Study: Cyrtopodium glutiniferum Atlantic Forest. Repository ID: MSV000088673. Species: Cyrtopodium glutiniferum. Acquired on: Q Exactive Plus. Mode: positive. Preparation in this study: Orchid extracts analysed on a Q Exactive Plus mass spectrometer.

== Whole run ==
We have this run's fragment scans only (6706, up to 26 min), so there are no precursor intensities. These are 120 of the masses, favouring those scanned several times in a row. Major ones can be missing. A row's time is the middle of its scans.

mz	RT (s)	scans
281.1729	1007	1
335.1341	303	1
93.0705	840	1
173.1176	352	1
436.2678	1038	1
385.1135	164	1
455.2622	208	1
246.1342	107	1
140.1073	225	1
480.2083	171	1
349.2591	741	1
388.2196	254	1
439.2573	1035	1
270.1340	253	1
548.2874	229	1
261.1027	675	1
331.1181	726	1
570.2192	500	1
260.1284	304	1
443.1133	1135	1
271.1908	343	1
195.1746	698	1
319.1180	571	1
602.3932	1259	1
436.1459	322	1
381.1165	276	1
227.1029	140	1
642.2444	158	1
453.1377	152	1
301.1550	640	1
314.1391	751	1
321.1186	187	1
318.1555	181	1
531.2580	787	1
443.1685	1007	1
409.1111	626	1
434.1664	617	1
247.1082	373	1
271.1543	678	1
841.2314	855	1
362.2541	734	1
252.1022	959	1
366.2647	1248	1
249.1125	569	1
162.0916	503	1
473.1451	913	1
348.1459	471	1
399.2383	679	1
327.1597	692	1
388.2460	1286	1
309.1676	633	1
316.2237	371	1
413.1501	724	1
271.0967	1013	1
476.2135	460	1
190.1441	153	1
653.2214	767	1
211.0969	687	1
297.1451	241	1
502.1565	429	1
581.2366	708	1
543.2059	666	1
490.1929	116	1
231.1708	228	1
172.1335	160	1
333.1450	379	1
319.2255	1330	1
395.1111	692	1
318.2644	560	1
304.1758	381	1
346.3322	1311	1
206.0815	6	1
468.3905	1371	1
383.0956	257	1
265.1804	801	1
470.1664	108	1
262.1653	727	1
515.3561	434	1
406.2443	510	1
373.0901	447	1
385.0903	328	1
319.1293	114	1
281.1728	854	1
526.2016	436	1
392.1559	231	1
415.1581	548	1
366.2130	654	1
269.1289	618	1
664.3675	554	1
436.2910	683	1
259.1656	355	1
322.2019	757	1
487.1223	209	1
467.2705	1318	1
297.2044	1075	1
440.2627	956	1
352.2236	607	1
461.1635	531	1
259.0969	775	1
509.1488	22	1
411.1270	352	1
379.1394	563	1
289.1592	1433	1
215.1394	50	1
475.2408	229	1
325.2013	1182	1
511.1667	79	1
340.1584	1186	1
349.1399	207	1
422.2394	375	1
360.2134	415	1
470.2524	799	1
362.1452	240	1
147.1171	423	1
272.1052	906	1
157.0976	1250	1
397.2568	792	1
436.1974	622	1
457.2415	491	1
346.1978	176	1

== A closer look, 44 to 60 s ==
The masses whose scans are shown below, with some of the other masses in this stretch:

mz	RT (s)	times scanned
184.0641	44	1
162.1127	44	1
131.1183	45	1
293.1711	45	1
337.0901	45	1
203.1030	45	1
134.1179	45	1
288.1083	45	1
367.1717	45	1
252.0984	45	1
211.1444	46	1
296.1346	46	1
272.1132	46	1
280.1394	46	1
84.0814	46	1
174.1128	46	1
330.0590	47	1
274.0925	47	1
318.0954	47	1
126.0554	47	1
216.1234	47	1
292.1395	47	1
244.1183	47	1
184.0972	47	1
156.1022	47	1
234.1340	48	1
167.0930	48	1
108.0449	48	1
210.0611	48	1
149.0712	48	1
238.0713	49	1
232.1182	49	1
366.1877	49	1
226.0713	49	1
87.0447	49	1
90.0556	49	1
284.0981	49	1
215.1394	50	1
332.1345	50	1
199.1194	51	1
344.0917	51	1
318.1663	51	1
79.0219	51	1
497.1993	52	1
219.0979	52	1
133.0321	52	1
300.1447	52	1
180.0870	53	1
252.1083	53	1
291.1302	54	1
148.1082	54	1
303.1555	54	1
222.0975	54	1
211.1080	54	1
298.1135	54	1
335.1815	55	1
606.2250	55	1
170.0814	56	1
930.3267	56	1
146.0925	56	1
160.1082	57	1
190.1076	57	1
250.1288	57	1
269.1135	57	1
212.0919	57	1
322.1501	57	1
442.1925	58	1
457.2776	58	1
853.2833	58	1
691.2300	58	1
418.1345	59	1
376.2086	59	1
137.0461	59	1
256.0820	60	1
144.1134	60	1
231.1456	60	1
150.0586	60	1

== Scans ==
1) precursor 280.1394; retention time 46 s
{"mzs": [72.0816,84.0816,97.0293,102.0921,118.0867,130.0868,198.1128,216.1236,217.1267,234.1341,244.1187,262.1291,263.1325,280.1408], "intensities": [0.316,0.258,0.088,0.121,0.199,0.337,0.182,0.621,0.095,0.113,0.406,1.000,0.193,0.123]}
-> Assigned product ions: 262.1291 C11H20NO6+, 216.1236 C10H18NO4+. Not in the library, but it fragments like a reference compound (CC(C)(C)C(N)C(=O)OCC(=O)C(O)C(O)C(O)CO) offset by -14.0157 = -CH2. 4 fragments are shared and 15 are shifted. Likely C11H21NO7, observed as [M+H]+. Treat the relationship as a lead only.

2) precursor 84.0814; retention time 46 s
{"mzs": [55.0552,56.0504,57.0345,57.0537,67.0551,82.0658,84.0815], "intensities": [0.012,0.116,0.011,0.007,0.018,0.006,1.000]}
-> Assigned product ions: 67.0551 C5H7+, 56.0504 C3H6N+, 55.0552 C4H7+. Composition C5H10N+; not identified further.
Structure candidates for C5H9N [M+H]+, most likely first:
  Pentanenitrile, CCCCC#N 0.16
  2-methyl-3-methylideneazetidine, C=C1CNC1C 0.04
  other 0.80

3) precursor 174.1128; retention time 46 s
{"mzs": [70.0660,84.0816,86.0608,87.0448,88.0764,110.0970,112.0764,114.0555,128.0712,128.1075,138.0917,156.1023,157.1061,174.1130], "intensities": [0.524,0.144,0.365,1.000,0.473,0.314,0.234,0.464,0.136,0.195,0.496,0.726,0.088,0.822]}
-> Likely formula C8H15NO3 ([M+H]+, ion C8H16NO3+).

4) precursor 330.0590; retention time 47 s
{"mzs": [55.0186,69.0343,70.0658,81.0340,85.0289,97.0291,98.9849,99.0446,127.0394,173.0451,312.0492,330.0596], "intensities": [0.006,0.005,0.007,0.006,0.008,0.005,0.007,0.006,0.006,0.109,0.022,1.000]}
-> Composition C11H17KNO8+; not identified further. This ion alone may not settle the call.

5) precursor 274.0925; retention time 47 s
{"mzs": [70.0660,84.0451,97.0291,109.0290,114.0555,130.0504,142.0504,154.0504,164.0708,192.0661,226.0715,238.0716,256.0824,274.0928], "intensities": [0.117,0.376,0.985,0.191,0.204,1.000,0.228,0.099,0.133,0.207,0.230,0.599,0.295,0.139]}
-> Composition C11H16NO7+; not identified further. Likely class: Carboxylic acids and derivatives.
Structure candidates for C11H17NO8 [M+H-H2O]+, most likely first:
  N-Fructosyl pyroglutamate, O=C(O)C1CCC(=O)N1CC1(O)OC(CO)C(O)C1O 0.12
  O=C(O)C1CCC(=O)N1CC1(O)OCC(O)C(O)C1O 0.07
  O=C(CN1C(=O)CCC1C(=O)O)C(O)C(O)C(O)CO 0.04
  other 0.77

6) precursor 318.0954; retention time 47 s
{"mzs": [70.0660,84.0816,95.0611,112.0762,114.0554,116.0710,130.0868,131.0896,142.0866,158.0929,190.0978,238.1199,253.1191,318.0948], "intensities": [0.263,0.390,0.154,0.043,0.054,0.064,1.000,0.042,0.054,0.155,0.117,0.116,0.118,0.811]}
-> Appears at about the same time as scan 1, and together they fit one molecule, C11H21NO7, as [M+H]+ there and [M+K]+ here. So this ion is probably C11H21KNO7+.

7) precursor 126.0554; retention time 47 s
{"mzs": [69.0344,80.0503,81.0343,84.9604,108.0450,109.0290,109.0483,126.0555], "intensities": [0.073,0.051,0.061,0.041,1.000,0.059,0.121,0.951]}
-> Composition C6H8NO2+; not identified further.

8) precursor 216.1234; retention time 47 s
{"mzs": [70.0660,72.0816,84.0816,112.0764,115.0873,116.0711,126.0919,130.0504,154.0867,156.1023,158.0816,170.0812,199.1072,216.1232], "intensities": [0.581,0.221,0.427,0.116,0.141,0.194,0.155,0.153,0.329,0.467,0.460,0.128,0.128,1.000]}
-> Fragment formulas: 158.0816 C7H12NO3+, 156.1023 C8H14NO2+, 154.0867 C8H12NO2+, 84.0816 C5H10N+, 72.0816 C4H10N+, 70.0660 C4H8N+. Composition C10H18NO4+; not identified further.

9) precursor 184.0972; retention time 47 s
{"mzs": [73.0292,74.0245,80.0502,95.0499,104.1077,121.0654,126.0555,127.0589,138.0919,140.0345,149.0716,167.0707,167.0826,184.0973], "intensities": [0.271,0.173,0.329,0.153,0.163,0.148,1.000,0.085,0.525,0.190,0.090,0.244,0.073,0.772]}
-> Fragment formulas: 138.0919 C8H12NO+, 126.0555 C6H8NO2+. Composition C9H14NO3+; not identified further. Likely class: Carboxylic acids and derivatives.

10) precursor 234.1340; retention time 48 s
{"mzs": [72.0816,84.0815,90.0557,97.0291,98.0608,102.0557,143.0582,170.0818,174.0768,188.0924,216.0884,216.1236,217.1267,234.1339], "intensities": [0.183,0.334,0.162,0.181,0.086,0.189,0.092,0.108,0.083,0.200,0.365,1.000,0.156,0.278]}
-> Composition C10H20NO5+; not identified further.

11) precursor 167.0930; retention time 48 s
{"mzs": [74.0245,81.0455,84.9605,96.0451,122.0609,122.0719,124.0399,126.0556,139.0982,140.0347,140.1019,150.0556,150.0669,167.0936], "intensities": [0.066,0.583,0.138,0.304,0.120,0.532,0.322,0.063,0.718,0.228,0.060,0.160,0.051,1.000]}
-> Likely formula C7H10N4O ([M+H]+, ion C7H11N4O+).
Structure candidates for C7H10N4O [M+H]+, most likely first:
  4-amino-5-formamidomethyl-2-methylpyrimidine, Cc1ncc(CNC=O)c(N)n1 0.41
  other 0.59

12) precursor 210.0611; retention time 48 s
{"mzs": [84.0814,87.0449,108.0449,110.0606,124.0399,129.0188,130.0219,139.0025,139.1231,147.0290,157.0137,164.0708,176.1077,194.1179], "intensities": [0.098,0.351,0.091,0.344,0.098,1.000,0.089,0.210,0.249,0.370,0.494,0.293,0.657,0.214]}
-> Composition C6H12NO7+; not identified further.
Structure candidates for C6H8O7 [M+NH4]+, most likely first:
  Citric acid, O=C(O)CC(O)(CC(=O)O)C(=O)O 0.34
  other 0.66

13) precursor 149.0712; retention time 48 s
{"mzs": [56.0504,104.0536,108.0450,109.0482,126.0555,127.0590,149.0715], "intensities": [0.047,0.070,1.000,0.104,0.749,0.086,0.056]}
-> Composition C8H9N2O+; not identified further.

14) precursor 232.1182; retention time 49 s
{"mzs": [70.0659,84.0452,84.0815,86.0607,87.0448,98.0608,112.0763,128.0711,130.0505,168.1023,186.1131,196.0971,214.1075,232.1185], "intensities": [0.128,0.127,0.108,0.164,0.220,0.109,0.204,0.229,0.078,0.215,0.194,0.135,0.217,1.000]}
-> Assigned ions: 128.0711 C6H10NO2+, 87.0448 C4H7O2+. Composition C10H18NO5+; not identified further.

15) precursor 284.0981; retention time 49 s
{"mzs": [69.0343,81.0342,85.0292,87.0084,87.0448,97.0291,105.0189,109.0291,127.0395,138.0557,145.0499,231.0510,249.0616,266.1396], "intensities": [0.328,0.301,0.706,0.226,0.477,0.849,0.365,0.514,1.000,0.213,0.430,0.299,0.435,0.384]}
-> Fragment formulas: 127.0395 C6H7O3+, 109.0291 C6H5O2+, 97.0291 C5H5O2+, 85.0292 C4H5O2+. Composition C9H18NO9+; not identified further.

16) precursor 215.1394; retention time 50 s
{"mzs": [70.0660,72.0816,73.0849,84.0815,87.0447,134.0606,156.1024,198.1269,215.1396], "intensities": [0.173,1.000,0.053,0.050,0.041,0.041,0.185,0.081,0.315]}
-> Likely formula C10H18N2O3 ([M+H]+, ion C10H19N2O3+).

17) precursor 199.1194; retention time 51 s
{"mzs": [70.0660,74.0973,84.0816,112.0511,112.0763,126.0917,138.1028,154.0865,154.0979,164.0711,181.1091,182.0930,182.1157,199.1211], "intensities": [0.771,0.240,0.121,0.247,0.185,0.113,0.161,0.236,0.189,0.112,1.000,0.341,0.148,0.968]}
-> Composition C8H15N4O2+; not identified further.

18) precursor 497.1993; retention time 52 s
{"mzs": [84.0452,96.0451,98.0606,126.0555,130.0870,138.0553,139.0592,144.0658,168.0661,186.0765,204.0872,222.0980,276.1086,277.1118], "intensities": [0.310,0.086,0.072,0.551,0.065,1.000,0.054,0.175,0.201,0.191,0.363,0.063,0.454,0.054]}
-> [M+H]+, C19H32N2O13, CC(=O)NC1C(OC2C(CO)OC(O)C(NC(C)=O)C2OC(C)C(=O)O)OC(CO)C(O)C1O, (NAG)(NAM)-None [level 2]

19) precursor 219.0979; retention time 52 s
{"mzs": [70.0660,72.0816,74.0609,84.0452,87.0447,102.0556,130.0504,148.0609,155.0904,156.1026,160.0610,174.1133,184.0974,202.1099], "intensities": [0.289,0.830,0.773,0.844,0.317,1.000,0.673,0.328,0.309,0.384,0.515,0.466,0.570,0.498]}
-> Likely formula C8H14N2O5 ([M+H]+, ion C8H15N2O5+).
Structure candidates for C8H14N2O5 [M+H]+, most likely first:
  Alanine glutamate, CC(N)C(=O)NC(CCC(=O)O)C(=O)O 0.16
  CC(NC(=O)CCC(N)C(=O)O)C(=O)O 0.10
  5-amino-2-[[(1R)-1-carboxyethyl]amino]-5-oxopentanoic acid, CC(NC(CCC(N)=O)C(=O)O)C(=O)O 0.05
  N-lactoylglutamine, CC(O)C(=O)NC(CCC(N)=O)C(=O)O 0.04
  other 0.65

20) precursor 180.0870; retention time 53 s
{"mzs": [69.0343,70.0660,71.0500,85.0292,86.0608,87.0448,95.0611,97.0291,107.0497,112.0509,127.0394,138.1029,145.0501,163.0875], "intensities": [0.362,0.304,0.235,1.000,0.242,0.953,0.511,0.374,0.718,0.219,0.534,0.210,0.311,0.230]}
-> Composition C6H14NO5+; not identified further.

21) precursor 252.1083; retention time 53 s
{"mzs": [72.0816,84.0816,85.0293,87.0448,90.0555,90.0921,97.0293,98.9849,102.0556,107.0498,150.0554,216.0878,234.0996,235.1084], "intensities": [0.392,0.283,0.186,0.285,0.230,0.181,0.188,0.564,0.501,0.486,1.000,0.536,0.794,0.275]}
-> Likely formula C9H17NO7 ([M+H]+, ion C9H18NO7+).

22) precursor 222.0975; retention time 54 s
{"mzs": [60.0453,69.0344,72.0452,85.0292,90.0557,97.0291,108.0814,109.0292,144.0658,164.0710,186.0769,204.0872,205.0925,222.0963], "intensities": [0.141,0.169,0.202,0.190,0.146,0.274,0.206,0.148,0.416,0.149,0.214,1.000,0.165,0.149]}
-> Likely formula C8H15NO6 ([M+H]+, ion C8H16NO6+).

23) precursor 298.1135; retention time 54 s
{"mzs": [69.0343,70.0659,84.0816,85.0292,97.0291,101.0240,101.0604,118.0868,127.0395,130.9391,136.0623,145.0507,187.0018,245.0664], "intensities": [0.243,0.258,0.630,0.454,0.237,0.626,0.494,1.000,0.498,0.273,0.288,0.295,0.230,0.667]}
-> Peaks explained: 245.0664 C10H13O7+, 127.0395 C6H7O3+, 101.0240 C4H5O3+. Composition C10H20NO9+; not identified further.

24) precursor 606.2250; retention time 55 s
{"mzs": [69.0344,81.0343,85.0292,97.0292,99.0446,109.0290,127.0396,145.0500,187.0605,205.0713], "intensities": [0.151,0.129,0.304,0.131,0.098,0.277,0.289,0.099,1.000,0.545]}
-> Likely formula C22H36O18 ([M+NH4]+, ion C22H40NO18+). Likely class: Organooxygen compounds.

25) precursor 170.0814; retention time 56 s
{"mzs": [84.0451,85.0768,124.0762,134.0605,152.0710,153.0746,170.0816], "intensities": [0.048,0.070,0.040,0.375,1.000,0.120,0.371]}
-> Fragment formulas: 152.0710 C8H10NO2+, 134.0605 C8H8NO+. Composition C8H12NO3+; not identified further. Likely class: Pyridines and derivatives.

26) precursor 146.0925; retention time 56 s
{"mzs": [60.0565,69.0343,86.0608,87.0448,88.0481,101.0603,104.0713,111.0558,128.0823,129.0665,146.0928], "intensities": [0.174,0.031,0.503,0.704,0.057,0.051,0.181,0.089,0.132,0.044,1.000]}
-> Putatively 4-guanidinobutanoic acid (C5H11N3O2, [M+H]+): N=C(N)NCCCC(=O)O. Class: Organic acids and derivatives > Carboxylic acids and derivatives.

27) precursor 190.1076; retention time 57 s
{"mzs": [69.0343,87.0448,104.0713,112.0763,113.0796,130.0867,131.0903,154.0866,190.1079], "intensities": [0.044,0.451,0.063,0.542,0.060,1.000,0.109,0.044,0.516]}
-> Composition C8H16NO4+; not identified further. Likely class: Carboxylic acids and derivatives.

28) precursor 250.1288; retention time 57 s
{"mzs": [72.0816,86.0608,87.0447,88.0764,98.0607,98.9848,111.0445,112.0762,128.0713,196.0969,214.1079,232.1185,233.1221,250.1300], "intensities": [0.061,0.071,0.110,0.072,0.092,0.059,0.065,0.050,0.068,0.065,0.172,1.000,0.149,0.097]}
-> Likely formula C10H19NO6 ([M+H]+, ion C10H20NO6+).

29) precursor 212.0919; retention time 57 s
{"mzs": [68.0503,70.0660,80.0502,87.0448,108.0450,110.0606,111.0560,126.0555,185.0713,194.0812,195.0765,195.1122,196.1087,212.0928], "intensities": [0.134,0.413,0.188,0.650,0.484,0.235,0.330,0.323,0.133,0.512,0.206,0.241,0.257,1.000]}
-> Composition C10H14NO4+; not identified further.
Structure candidates for C10H13NO4 [M+H]+, most likely first:
  4-[2-formyl-5-(hydroxymethyl)pyrrol-1-yl]butanoic acid, O=Cc1ccc(CO)n1CCCC(=O)O 0.19
  other 0.81

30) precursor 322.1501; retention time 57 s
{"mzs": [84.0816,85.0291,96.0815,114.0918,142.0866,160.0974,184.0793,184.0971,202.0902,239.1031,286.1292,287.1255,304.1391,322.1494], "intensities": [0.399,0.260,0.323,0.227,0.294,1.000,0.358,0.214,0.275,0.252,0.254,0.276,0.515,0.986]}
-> Composition C13H24NO8+; not identified further.

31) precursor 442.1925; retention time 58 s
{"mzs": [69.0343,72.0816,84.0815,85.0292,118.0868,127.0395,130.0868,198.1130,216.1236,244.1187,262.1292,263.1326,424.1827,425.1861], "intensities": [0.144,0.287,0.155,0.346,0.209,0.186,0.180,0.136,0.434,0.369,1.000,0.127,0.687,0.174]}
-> Fragment formulas: 424.1827 C17H30NO11+, 262.1292 C11H20NO6+, 216.1236 C10H18NO4+. Composition C17H32NO12+; not identified further.

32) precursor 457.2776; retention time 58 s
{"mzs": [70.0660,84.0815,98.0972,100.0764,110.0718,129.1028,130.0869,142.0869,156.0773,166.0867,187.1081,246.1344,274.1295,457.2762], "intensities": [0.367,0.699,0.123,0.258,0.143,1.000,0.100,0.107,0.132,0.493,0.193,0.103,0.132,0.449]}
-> Small ions: 129.1028 C6H13N2O+, 110.0718 C5H8N3+, 100.0764 C5H10NO+, 84.0815 C5H10N+, 70.0660 C4H8N+. Formula candidates: C20H37N6O6+ 0.22. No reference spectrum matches.

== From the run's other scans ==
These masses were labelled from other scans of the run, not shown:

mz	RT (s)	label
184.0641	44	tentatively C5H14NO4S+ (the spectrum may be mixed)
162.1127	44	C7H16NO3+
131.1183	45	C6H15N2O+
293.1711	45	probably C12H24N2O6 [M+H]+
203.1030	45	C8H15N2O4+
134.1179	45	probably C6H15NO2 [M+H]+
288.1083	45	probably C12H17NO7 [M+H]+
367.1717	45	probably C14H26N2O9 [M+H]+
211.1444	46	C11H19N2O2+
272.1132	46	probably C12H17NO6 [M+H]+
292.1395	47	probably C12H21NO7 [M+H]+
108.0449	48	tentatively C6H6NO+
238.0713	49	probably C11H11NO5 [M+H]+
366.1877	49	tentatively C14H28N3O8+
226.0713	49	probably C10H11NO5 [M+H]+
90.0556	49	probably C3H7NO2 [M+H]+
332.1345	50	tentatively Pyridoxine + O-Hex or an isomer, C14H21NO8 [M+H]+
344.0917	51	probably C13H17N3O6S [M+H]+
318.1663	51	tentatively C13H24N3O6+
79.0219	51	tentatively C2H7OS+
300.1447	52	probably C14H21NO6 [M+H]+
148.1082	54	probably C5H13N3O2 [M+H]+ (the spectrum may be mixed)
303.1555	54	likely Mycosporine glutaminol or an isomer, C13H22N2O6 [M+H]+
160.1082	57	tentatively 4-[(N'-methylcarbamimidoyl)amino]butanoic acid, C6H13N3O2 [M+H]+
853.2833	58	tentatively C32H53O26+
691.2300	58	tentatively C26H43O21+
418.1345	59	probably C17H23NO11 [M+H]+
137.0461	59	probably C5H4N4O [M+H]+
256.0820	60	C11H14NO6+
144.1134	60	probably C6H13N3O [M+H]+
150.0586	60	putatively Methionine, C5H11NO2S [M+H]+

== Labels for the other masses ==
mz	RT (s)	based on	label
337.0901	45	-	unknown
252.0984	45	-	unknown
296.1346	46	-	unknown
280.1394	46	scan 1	probably C11H21NO7 [M+H]+
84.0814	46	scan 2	C5H10N+
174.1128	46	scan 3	probably C8H15NO3 [M+H]+
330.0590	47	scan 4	probably C11H17KNO8+
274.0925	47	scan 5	C11H16NO7+
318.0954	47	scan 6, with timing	probably [M+K]+ of the molecule that gives 280.1394 (C11H21NO7)
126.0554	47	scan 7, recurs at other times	C6H8NO2+ (perhaps background, or a peak's tail)
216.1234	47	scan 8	C10H18NO4+
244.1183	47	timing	probably [M+H-2H2O]+ of the molecule that gives 280.1394 (C11H21NO7)
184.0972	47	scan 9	C9H14NO3+
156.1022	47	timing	probably [M+H-H2O]+ of the molecule that gives 174.1128 (C8H15NO3)
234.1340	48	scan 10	C10H20NO5+
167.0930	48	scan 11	probably C7H10N4O [M+H]+
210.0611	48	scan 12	C6H12NO7+
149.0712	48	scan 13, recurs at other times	C8H9N2O+ (perhaps background, or a peak's tail)
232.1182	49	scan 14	C10H18NO5+
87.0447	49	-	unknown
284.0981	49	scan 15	C9H18NO9+
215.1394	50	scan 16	probably C10H18N2O3 [M+H]+
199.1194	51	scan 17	C8H15N4O2+
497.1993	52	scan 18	putatively (NAG)(NAM)-None, C19H32N2O13 [M+H]+
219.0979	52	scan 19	probably C8H14N2O5 [M+H]+
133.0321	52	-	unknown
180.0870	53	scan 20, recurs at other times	C6H14NO5+ (perhaps background, or a peak's tail)
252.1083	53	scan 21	probably C9H17NO7 [M+H]+
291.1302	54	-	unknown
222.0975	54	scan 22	probably C8H15NO6 [M+H]+
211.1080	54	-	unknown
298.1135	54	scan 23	C10H20NO9+
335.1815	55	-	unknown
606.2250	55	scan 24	probably C22H36O18 [M+NH4]+
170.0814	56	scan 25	C8H12NO3+
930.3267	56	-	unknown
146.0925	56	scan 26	putatively 4-guanidinobutanoic acid, C5H11N3O2 [M+H]+
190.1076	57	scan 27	C8H16NO4+
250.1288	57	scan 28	probably C10H19NO6 [M+H]+
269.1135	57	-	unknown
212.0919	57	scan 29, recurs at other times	C10H14NO4+ (perhaps background, or a peak's tail)
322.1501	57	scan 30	C13H24NO8+
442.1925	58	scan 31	C17H32NO12+
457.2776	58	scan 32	unknown
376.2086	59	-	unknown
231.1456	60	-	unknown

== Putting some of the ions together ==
- At 46 s, 3 masses probably come from one molecule, C11H21NO7: 280.1394 [M+H]+, 318.0954 [M+K]+ and 244.1183 [M+H-2H2O]+.
- At 46 s, 2 masses probably come from one molecule, C8H15NO3: 174.1128 [M+H]+ and 156.1022 [M+H-H2O]+.